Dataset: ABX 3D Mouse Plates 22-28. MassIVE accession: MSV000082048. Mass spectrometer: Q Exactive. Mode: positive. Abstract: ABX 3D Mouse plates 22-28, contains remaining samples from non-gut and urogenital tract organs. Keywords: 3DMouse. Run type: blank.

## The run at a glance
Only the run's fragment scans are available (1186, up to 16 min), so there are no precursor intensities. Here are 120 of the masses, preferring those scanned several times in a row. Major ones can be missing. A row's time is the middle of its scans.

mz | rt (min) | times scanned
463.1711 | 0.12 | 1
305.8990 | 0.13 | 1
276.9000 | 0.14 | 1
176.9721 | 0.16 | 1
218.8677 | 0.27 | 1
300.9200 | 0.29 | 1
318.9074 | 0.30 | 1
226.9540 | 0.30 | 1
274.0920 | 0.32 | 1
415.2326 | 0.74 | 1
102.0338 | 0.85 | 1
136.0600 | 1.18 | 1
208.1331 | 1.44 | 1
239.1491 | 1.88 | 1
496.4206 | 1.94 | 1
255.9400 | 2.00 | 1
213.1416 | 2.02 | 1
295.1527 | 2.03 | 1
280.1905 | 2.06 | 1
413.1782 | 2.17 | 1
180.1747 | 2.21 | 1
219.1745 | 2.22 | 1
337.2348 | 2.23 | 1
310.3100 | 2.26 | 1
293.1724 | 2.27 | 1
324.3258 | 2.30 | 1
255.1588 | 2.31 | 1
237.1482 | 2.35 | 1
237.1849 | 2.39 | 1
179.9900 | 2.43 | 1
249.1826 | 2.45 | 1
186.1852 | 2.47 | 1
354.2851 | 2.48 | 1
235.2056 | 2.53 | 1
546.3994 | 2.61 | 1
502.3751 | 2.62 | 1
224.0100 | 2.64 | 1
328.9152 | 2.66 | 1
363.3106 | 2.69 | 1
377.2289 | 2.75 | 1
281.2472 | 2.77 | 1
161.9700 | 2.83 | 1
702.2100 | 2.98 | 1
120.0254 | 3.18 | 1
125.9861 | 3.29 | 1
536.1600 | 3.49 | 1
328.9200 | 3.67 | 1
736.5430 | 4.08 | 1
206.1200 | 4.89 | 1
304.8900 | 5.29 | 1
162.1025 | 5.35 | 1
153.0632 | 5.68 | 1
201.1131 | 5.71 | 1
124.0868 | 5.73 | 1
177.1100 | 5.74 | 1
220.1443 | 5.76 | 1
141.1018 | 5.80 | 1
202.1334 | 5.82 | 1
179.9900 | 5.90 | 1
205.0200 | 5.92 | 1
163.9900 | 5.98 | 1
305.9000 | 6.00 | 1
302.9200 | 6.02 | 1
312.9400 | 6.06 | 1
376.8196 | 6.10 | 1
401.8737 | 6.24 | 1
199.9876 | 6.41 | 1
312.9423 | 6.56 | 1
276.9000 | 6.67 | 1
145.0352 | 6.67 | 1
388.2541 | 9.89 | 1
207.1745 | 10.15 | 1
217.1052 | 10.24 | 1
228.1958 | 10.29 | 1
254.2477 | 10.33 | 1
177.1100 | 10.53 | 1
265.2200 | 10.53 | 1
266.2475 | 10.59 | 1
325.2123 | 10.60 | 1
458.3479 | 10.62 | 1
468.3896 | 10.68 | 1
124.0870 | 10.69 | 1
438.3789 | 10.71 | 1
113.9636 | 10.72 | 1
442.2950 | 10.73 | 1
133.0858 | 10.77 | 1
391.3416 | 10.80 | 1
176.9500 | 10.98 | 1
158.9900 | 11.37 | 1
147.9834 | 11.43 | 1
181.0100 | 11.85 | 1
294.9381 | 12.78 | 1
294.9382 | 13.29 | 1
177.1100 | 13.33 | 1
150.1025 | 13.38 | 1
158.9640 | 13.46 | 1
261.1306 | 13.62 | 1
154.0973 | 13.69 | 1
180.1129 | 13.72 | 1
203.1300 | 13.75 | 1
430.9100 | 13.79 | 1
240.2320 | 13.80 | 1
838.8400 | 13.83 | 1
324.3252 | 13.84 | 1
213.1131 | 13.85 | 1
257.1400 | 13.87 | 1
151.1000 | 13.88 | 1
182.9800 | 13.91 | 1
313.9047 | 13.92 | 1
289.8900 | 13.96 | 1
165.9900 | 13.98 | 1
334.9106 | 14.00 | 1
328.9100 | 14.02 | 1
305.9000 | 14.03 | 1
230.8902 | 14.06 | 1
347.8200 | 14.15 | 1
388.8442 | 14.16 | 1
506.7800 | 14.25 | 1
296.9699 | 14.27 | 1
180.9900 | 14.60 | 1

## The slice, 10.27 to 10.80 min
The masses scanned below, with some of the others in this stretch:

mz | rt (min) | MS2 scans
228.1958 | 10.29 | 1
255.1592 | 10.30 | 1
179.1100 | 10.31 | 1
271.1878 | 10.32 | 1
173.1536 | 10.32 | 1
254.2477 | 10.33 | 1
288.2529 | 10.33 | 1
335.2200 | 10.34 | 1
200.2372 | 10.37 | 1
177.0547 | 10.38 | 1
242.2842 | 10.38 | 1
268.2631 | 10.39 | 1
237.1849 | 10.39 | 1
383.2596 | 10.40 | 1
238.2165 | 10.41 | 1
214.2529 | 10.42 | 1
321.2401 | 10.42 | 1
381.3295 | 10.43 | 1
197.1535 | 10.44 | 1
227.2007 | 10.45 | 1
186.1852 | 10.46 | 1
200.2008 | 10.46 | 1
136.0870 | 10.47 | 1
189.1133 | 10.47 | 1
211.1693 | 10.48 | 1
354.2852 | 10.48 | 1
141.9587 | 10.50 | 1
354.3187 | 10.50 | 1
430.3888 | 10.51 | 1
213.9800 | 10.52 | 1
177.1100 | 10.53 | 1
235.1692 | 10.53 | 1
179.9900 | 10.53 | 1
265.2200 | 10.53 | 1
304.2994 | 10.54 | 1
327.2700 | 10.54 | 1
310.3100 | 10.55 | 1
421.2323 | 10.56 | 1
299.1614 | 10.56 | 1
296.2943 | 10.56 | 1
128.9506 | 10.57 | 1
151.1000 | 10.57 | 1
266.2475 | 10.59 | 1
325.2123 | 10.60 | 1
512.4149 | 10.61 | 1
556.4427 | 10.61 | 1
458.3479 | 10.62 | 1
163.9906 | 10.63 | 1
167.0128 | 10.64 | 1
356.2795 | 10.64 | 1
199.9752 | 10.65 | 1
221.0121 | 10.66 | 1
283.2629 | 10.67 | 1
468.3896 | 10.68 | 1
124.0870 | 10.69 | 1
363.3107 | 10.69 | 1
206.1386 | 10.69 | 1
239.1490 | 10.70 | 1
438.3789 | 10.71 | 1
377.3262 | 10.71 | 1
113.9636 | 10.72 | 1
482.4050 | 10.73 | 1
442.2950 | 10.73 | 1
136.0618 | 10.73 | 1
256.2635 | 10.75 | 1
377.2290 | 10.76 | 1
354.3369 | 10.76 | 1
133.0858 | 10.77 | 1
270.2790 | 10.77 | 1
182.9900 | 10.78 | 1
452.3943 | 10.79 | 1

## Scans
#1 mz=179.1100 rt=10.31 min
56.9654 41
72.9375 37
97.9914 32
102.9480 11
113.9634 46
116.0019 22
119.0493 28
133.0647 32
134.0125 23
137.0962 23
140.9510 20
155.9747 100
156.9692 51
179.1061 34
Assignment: Formula: undetermined. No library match.

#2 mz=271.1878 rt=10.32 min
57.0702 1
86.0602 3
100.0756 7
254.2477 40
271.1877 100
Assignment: Formula: undetermined. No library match.

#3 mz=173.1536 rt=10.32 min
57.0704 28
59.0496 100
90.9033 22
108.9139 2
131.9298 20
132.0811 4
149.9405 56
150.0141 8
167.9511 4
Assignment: Ion C10H21O2+, likely [M+H]+ of C10H20O2; structure open. Confidence 0.97.
Structure candidates for C10H20O2 [M+H]+, most likely first:
- Heptanal propyleneglycol acetal, CCCCCCC1OCC(C)O1, p=0.44
- other, p=0.56
Fragment ions:
- 57.0704 C4H9+
- 59.0496 C3H7O+

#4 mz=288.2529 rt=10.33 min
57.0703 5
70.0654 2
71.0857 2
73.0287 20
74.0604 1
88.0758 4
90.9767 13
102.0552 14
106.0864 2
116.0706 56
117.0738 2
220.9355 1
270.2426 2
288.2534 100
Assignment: [M+H]+ of C16H33NO3; probably 2-(dodecylamino)-3-hydroxybutanoic acid, CCCCCCCCCCCCNC(C(=O)O)C(C)O or a near isomer. Confidence 0.78.
Structure candidates for C16H33NO3 [M+H]+, most likely first:
- 2-(dodecylamino)-3-hydroxybutanoic acid, CCCCCCCCCCCCNC(C(=O)O)C(C)O, p=0.34
- 3-[2-hydroxydodecyl(methyl)amino]propanoic acid, CCCCCCCCCCC(O)CN(C)CCC(=O)O, p=0.06
- other, p=0.60
Fragment ions:
- 57.0703 C4H9+
- 71.0857 C5H11+
- 73.0287 C3H5O2+
- 88.0758 C4H10NO+
- 102.0552 C4H8NO2+
- 116.0706 C5H10NO2+
- 288.2534 C16H34NO3+ precursor

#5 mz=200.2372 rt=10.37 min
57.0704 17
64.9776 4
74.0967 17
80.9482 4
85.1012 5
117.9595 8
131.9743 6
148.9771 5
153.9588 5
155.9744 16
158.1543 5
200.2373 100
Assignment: Ion formula C13H30N+; adduct and structure open.

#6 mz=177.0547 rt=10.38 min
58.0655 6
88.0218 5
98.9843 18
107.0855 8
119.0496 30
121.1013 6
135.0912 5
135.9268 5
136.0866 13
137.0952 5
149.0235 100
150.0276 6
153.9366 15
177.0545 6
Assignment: Tentative composition C10H9O3+. The call may need more than this one scan. Confidence 0.84.
Structure candidates for C10H10O4 [M+H-H2O]+, most likely first:
- Monoethyl phthalate, CCOC(=O)c1ccccc1C(=O)O, p=0.32
- other, p=0.68
Fragment ions:
- 119.0496 C8H7O+ loss of C2H2O2
- 149.0235 C8H5O3+ loss of C2H4
- 177.0545 C10H9O3+ precursor

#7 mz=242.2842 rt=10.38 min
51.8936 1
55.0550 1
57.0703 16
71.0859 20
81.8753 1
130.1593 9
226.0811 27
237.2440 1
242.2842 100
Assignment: Ion formula C16H36N+; adduct and structure open. Confidence 1.00.
Fragment ions:
- 55.0550 C4H7+
- 57.0703 C4H9+
- 71.0859 C5H11+
- 130.1593 C8H20N+
- 242.2842 C16H36N+ precursor

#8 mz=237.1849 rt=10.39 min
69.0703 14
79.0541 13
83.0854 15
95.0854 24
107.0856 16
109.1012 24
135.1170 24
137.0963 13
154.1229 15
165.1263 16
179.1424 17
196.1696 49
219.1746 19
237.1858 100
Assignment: Ion C15H25O2+, likely [M+H]+ of C15H24O2; structure open. Confidence 0.91.
Structure candidates for C15H24O2 [M+H]+, most likely first:
- 3,5-Di-tert-butyl-4-hydroxybenzyl alcohol, CC(C)(C)c1cc(CO)cc(C(C)(C)C)c1O, p=0.34
- Geranyl tiglate, CC=C(C)C(=O)OCC=C(C)CCC=C(C)C, p=0.06
- other, p=0.60
Fragment ions:
- 69.0703 C5H9+
- 79.0541 C6H7+
- 83.0854 C6H11+
- 95.0854 C7H11+
- 107.0856 C8H11+
- 109.1012 C8H13+
- 135.1170 C10H15+
- 137.0963 C9H13O+
- 179.1424 C12H19O+ loss of C3H6O
- 219.1746 C15H23O+ loss of H2O
- 237.1858 C15H25O2+ precursor

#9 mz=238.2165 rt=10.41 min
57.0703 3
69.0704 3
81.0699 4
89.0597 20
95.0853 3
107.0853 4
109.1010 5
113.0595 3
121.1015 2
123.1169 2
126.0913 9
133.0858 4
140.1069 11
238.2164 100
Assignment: Tentative composition C15H28NO+. Confidence 0.81.
Structure candidates for C15H27NO [M+H]+, most likely first:
- C=C(C)C(O)CCC(C)(N)C1CC=C(C)CC1, p=0.05
- 5,6-ditert-butyl-1-methyl-3,4-dihydro-2H-azepin-7-one, CN1CCCC(C(C)(C)C)=C(C(C)(C)C)C1=O, p=0.04
- N-cyclopropyldodec-2-enamide, CCCCCCCCCC=CC(=O)NC1CC1, p=0.04
- other, p=0.87
Fragment ions:
- 57.0703 C4H9+
- 69.0704 C5H9+
- 81.0699 C6H9+
- 95.0853 C7H11+
- 107.0853 C8H11+
- 109.1010 C8H13+
- 121.1015 C9H13+
- 123.1169 C9H15+
- 126.0913 C7H12NO+
- 140.1069 C8H14NO+ loss of C7H14
- 238.2164 C15H28NO+ precursor

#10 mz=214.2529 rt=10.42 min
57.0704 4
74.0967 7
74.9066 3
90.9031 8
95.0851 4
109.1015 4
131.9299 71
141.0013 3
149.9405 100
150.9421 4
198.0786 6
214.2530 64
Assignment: Tentative composition C14H32N+. Some main peaks are unassigned, so the spectrum may be mixed.

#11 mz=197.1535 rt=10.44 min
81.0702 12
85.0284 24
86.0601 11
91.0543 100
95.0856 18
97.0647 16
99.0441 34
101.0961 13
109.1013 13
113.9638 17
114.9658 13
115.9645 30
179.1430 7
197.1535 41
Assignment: Ion formula C12H21O2+; adduct and structure open. Confidence 0.99.
Fragment ions:
- 81.0702 C6H9+
- 85.0284 C4H5O2+
- 91.0543 C7H7+
- 95.0856 C7H11+
- 97.0647 C6H9O+
- 99.0441 C5H7O2+ loss of C7H14
- 101.0961 C6H13O+ loss of C6H8O
- 109.1013 C8H13+ loss of C4H8O2
- 179.1430 C12H19O+ loss of H2O
- 197.1535 C12H21O2+ precursor

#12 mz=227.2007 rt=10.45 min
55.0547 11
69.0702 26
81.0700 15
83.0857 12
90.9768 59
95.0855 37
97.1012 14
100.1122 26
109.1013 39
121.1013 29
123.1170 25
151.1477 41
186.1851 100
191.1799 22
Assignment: Ion C14H27O2+, likely [M+H]+ of C14H26O2; structure open. Confidence 0.87.
Fragment ions:
- 55.0547 C4H7+
- 69.0702 C5H9+
- 81.0700 C6H9+
- 83.0857 C6H11+
- 95.0855 C7H11+
- 97.1012 C7H13+
- 109.1013 C8H13+
- 121.1013 C9H13+
- 123.1170 C9H15+
- 151.1477 C11H19+ loss of C3H8O2
- 191.1799 C14H23+ loss of 2 H2O

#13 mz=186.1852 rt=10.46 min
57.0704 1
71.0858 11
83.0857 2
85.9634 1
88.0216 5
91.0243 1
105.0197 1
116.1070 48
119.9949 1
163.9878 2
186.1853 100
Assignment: Ion C11H24NO+, likely [M+H]+ of C11H23NO; structure open. Confidence 0.97.
Structure candidates for C11H23NO [M+H]+, most likely first:
- CCC(C)CNC(=O)C(C)C(C)C (in silico), p=0.12
- N-[(2S)-2-methylbutyl]hexanamide, CCCCCC(=O)NCC(C)CC, p=0.08
- 3-methyl-N-(2-methylbutyl)pentanamide, CCC(C)CNC(=O)CC(C)CC, p=0.08
- N-pentylhexanamide, CCCCCNC(=O)CCCCC, p=0.07
- other, p=0.65
Fragment ions:
- 71.0858 C5H11+
- 83.0857 C6H11+
- 116.1070 C6H14NO+ loss of C5H10
- 186.1853 C11H24NO+ precursor

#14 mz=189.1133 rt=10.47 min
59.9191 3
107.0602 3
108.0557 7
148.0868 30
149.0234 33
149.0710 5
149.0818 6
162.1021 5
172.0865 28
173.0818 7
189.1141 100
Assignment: Ion formula C10H13N4+; adduct and structure open. Confidence 0.99.
Fragment ions:
- 107.0602 C6H7N2+ loss of C4H6N2
- 108.0557 C5H6N3+ loss of C5H7N
- 148.0868 C8H10N3+ loss of C2H3N
- 149.0818 C7H9N4+ loss of C3H4
- 162.1021 C9H12N3+ loss of HCN
- 172.0865 C10H10N3+ loss of NH3
- 173.0818 C9H9N4+ loss of CH4
- 189.1141 C10H13N4+ precursor

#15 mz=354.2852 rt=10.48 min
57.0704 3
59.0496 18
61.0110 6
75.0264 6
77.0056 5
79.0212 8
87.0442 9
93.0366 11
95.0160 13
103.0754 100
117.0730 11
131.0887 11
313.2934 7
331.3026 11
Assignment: Tentative composition C17H40NO6+. Confidence 0.58.
Fragment ions:
- 59.0496 C3H7O+
- 87.0442 C4H7O2+
- 103.0754 C5H11O2+

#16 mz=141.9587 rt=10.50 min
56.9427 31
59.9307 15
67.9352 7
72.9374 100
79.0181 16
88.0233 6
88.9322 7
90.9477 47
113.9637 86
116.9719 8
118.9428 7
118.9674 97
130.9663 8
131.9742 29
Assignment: Reads as inorganic or metal-containing ion. Confidence 0.80.

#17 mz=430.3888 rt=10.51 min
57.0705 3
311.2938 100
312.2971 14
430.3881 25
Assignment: Tentative composition C25H52NO4+. Confidence 0.87.
Structure candidates for C25H52NO4 [M]+, most likely first:
- bis(2-hydroxyethyl)-methyl-(2-octadecanoyloxyethyl)azanium, CCCCCCCCCCCCCCCCCC(=O)OCC[N+](C)(CCO)CCO, p=0.27
- other, p=0.73
Fragment ions:
- 311.2938 C20H39O2+
- 430.3881 C25H52NO4+ precursor

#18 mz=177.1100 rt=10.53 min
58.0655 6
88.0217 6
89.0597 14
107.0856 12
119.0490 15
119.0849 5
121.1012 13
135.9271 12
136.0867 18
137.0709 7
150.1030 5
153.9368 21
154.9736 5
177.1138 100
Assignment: Possibly a dimer of the ion at 89.0597. Formula: undetermined. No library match.

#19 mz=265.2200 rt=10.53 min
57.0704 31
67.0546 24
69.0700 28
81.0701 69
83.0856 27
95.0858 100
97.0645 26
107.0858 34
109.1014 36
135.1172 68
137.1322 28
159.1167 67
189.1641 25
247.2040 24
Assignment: Formula: undetermined. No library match.

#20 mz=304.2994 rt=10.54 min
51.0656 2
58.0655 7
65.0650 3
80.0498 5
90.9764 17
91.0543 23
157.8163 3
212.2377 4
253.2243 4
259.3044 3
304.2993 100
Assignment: Ion C21H38N+, likely [M]+ of C21H38N; structure open. Confidence 0.83.
Fragment ions:
- 58.0655 C3H8N+
- 80.0498 C5H6N+
- 91.0543 C7H7+
- 212.2377 C14H30N+ loss of C7H8
- 304.2993 C21H38N+ precursor

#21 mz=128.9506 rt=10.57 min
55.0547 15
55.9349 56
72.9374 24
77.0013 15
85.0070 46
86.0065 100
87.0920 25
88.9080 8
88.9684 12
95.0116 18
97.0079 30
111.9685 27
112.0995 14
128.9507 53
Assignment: Reads as inorganic or metal-containing ion. This scan alone may not settle the call. Confidence 0.78.

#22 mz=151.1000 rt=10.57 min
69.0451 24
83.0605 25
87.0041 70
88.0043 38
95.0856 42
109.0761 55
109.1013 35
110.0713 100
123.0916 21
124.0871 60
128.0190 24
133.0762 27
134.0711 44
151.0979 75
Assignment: Ion formula C7H11N4+; adduct and structure open.

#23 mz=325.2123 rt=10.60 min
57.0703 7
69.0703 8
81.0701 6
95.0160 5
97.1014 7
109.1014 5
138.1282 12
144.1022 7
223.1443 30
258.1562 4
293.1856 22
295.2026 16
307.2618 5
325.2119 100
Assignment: Losses from the precursor: CH2O to 295.2026, CH4O to 293.1856. Ranked ion formulas (unconfirmed): C17H29N2O4+ 0.58. Under C17H29N2O4+: fragment formulas: 295.2026 C16H27N2O3+, 293.1856 C16H25N2O3+, 223.1443 C12H19N2O2+, 144.1022 C7H14NO2+, 138.1282 C9H16N+, 109.1014 C8H13+, 97.1014 C7H13+, 81.0701 C6H9+, 69.0703 C5H9+, 57.0703 C4H9+. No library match.

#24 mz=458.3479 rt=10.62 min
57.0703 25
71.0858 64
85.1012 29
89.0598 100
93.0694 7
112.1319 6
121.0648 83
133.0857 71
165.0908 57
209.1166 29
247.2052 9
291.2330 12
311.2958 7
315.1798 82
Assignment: [M+NH4]+ of C25H44O6; a weak lead is CCCCCCCCCc1ccc(OCCOCCOCCOCCOCCO)cc1 or something close to it. Confidence 0.51. Likely class: Benzene and substituted derivatives.
Structure candidates for C25H44O6 [M+NH4]+, most likely first:
- CCCCCCCCCc1ccc(OCCOCCOCCOCCOCCO)cc1, p=0.17
- CCCCCCC(C)(C)c1ccc(OCCOCCOCCOCCOCCO)cc1, p=0.13
- other, p=0.70
Fragment ions:
- 57.0703 C4H9+
- 71.0858 C5H11+
- 85.1012 C6H13+
- 93.0694 C7H9+
- 121.0648 C8H9O+
- 165.0908 C10H13O2+
- 209.1166 C12H17O3+
- 247.2052 C17H27O+
- 311.2958 C20H39O2+
- 315.1798 C16H27O6+

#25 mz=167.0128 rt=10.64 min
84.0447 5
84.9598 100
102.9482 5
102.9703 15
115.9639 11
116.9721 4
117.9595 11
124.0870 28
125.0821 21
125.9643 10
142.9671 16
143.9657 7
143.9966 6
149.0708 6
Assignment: Reads as inorganic or metal-containing ion. Confidence 0.80.

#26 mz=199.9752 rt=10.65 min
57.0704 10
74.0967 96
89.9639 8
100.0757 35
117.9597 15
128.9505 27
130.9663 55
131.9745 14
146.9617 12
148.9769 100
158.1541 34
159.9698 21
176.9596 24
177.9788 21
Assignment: Reads as inorganic or metal-containing ion. Confidence 0.80.

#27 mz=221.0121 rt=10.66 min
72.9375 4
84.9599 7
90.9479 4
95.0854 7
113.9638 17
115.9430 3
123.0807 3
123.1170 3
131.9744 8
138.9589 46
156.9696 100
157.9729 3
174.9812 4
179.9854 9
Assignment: Reads as inorganic or metal-containing ion. Confidence 0.80.

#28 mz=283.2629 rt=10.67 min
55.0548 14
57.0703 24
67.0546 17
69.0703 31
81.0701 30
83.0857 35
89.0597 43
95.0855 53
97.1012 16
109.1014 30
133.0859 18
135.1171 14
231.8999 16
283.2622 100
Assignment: Ion C18H35O2+, likely [M+H]+ of C18H34O2; structure open. Confidence 0.80.
Fragment ions:
- 55.0548 C4H7+
- 57.0703 C4H9+
- 67.0546 C5H7+
- 69.0703 C5H9+
- 81.0701 C6H9+
- 83.0857 C6H11+
- 95.0855 C7H11+
- 97.1012 C7H13+
- 109.1014 C8H13+
- 135.1171 C10H15+
- 283.2622 C18H35O2+ precursor

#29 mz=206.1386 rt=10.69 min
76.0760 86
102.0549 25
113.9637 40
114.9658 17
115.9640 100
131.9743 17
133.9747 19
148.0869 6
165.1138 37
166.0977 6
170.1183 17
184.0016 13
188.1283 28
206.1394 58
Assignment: Ion formula C9H20NO4+; adduct and structure open. Some main peaks are unassigned, so the spectrum may be mixed.

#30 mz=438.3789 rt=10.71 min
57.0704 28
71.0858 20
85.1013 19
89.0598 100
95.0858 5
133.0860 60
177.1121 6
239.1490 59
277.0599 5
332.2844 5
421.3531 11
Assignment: Ion C23H52NO6+, likely [M+NH4]+ of C23H48O6; structure open. Confidence 0.87.
Structure candidates for C23H48O6 [M+NH4]+, most likely first:
- 2-[2-[2-[2-(2-tridecoxyethoxy)ethoxy]ethoxy]ethoxy]ethanol, CCCCCCCCCCCCCOCCOCCOCCOCCOCCO, p=0.13
- CCCCCCCCCCCC(C)OCCOCCOCCOCCOCCO (in silico), p=0.08
- CCCCCCCC(CCCCC)OCCOCCOCCOCCOCCO, p=0.03
- other, p=0.76
Fragment ions:
- 57.0704 C4H9+
- 71.0858 C5H11+
- 85.1013 C6H13+
- 95.0858 C7H11+
- 239.1490 C10H23O6+
- 421.3531 C23H49O6+ loss of NH3

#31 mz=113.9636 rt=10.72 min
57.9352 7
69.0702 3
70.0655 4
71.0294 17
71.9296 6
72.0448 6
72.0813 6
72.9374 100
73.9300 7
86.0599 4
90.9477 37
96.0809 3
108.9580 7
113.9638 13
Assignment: Likely iron adduct ion: FeC2H4NO+. Confidence 0.97.

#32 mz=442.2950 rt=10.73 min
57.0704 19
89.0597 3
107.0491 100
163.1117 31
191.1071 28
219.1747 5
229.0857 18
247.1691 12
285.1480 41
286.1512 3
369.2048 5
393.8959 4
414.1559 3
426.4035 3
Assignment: Ion C27H40NO4+, likely [M+NH4]+ of C27H36O4; structure open. Confidence 0.95. Likely class: Benzene and substituted derivatives.
Fragment ions:
- 57.0704 C4H9+
- 107.0491 C7H7O+
- 163.1117 C11H15O+
- 191.1071 C12H15O2+
- 219.1747 C15H23O+
- 229.0857 C14H13O3+
- 247.1691 C16H23O2+
- 285.1480 C18H21O3+

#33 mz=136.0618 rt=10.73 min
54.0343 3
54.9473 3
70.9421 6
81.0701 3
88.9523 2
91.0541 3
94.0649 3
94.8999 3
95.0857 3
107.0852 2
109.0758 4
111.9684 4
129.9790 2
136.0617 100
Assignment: Tentative composition C5H6N5+. The call may need more than this one scan.

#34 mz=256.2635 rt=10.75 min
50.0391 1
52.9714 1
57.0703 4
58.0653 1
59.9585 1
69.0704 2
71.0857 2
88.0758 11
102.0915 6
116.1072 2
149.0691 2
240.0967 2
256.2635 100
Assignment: [M+H]+ of C16H33NO; probably Palmitamide, CCCCCCCCCCCCCCCC(N)=O or a near isomer. Confidence 0.82.
Structure candidates for C16H33NO [M+H]+, most likely first:
- Palmitamide, CCCCCCCCCCCCCCCC(N)=O, p=0.43
- other, p=0.57
Fragment ions:
- 57.0703 C4H9+
- 58.0653 C3H8N+
- 69.0704 C5H9+
- 71.0857 C5H11+
- 88.0758 C4H10NO+
- 102.0915 C5H12NO+
- 116.1072 C6H14NO+
- 256.2635 C16H34NO+ precursor

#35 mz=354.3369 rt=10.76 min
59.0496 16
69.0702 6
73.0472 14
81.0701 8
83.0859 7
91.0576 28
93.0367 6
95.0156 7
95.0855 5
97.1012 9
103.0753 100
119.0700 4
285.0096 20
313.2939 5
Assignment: Ion formula C22H44NO2+; adduct and structure open. This scan alone may not settle the call. Confidence 0.97.
Fragment ions:
- 59.0496 C3H7O+
- 69.0702 C5H9+
- 81.0701 C6H9+
- 83.0859 C6H11+
- 95.0855 C7H11+
- 97.1012 C7H13+
- 103.0753 C5H11O2+

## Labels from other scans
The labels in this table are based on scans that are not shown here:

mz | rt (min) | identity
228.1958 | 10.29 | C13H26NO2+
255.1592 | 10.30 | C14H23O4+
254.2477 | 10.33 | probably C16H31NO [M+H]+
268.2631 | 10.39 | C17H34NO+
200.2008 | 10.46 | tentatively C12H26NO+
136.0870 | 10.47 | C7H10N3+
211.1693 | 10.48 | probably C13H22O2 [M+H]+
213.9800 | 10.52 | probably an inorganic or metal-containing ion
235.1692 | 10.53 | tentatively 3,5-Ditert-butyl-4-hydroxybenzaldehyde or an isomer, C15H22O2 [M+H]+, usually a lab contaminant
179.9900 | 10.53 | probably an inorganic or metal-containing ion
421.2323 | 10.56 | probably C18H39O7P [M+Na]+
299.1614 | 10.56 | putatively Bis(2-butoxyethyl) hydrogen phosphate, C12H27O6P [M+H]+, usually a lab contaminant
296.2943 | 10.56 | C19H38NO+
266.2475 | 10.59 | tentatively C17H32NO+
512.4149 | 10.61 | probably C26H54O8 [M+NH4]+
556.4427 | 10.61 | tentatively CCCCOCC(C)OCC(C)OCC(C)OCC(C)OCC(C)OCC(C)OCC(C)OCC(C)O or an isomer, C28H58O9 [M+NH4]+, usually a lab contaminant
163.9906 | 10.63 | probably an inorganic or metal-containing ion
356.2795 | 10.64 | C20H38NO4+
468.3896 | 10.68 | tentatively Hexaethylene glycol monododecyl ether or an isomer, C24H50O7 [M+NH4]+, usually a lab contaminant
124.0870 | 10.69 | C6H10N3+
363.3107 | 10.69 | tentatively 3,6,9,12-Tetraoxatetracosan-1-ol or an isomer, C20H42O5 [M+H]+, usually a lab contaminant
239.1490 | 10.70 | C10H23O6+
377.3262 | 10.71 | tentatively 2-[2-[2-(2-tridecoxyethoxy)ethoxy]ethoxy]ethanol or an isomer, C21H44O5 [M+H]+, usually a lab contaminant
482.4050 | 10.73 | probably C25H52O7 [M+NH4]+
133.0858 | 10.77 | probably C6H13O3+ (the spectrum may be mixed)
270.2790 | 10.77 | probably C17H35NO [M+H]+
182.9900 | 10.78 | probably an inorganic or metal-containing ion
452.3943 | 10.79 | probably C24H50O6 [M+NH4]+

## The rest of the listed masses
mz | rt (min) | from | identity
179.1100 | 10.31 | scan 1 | unlabelled
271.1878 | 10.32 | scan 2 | unlabelled
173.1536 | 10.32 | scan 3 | probably C10H20O2 [M+H]+
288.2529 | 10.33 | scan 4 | likely 2-(dodecylamino)-3-hydroxybutanoic acid or an isomer, C16H33NO3 [M+H]+
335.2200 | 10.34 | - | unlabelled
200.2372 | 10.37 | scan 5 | probably C13H30N+
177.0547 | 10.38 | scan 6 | tentatively C10H9O3+
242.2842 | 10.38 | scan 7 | C16H36N+
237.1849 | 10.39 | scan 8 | probably C15H24O2 [M+H]+
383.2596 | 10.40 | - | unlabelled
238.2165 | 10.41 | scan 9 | tentatively C15H28NO+
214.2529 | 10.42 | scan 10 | tentatively C14H32N+ (the spectrum may be mixed)
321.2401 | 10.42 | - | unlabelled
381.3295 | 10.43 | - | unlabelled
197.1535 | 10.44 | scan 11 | C12H21O2+
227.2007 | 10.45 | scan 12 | probably C14H26O2 [M+H]+
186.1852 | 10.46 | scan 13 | probably C11H23NO [M+H]+
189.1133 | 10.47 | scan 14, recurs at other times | C10H13N4+ (perhaps background, or a peak's tail)
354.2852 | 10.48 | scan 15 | tentatively C17H40NO6+
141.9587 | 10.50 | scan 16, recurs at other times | probably an inorganic or metal-containing ion (perhaps background, or a peak's tail)
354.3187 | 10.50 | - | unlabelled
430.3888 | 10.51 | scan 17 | tentatively C25H52NO4+
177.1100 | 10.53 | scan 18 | unlabelled
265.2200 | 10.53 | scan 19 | unlabelled
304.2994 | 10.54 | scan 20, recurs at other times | probably C21H38N [M]+ (perhaps background, or a peak's tail)
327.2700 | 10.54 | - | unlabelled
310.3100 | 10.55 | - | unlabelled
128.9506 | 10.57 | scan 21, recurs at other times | probably an inorganic or metal-containing ion (perhaps background, or a peak's tail)
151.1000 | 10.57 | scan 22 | probably C7H11N4+
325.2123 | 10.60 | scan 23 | unlabelled
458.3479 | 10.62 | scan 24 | tentatively CCCCCCCCCc1ccc(OCCOCCOCCOCCOCCO)cc1 or an isomer, C25H44O6 [M+NH4]+, usually a lab contaminant
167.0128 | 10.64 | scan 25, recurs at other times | probably an inorganic or metal-containing ion (perhaps background, or a peak's tail)
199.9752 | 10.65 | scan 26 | probably an inorganic or metal-containing ion
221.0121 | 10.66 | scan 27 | probably an inorganic or metal-containing ion
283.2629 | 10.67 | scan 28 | probably C18H34O2 [M+H]+
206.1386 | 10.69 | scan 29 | probably C9H20NO4+ (the spectrum may be mixed)
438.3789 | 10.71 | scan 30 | probably C23H48O6 [M+NH4]+
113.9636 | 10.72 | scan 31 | probably an iron adduct ion
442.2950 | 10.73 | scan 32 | probably C27H36O4 [M+NH4]+
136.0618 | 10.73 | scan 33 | tentatively C5H6N5+
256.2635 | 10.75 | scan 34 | likely Palmitamide or an isomer, C16H33NO [M+H]+, usually a lab contaminant
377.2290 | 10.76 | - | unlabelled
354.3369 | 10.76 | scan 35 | probably C22H44NO2+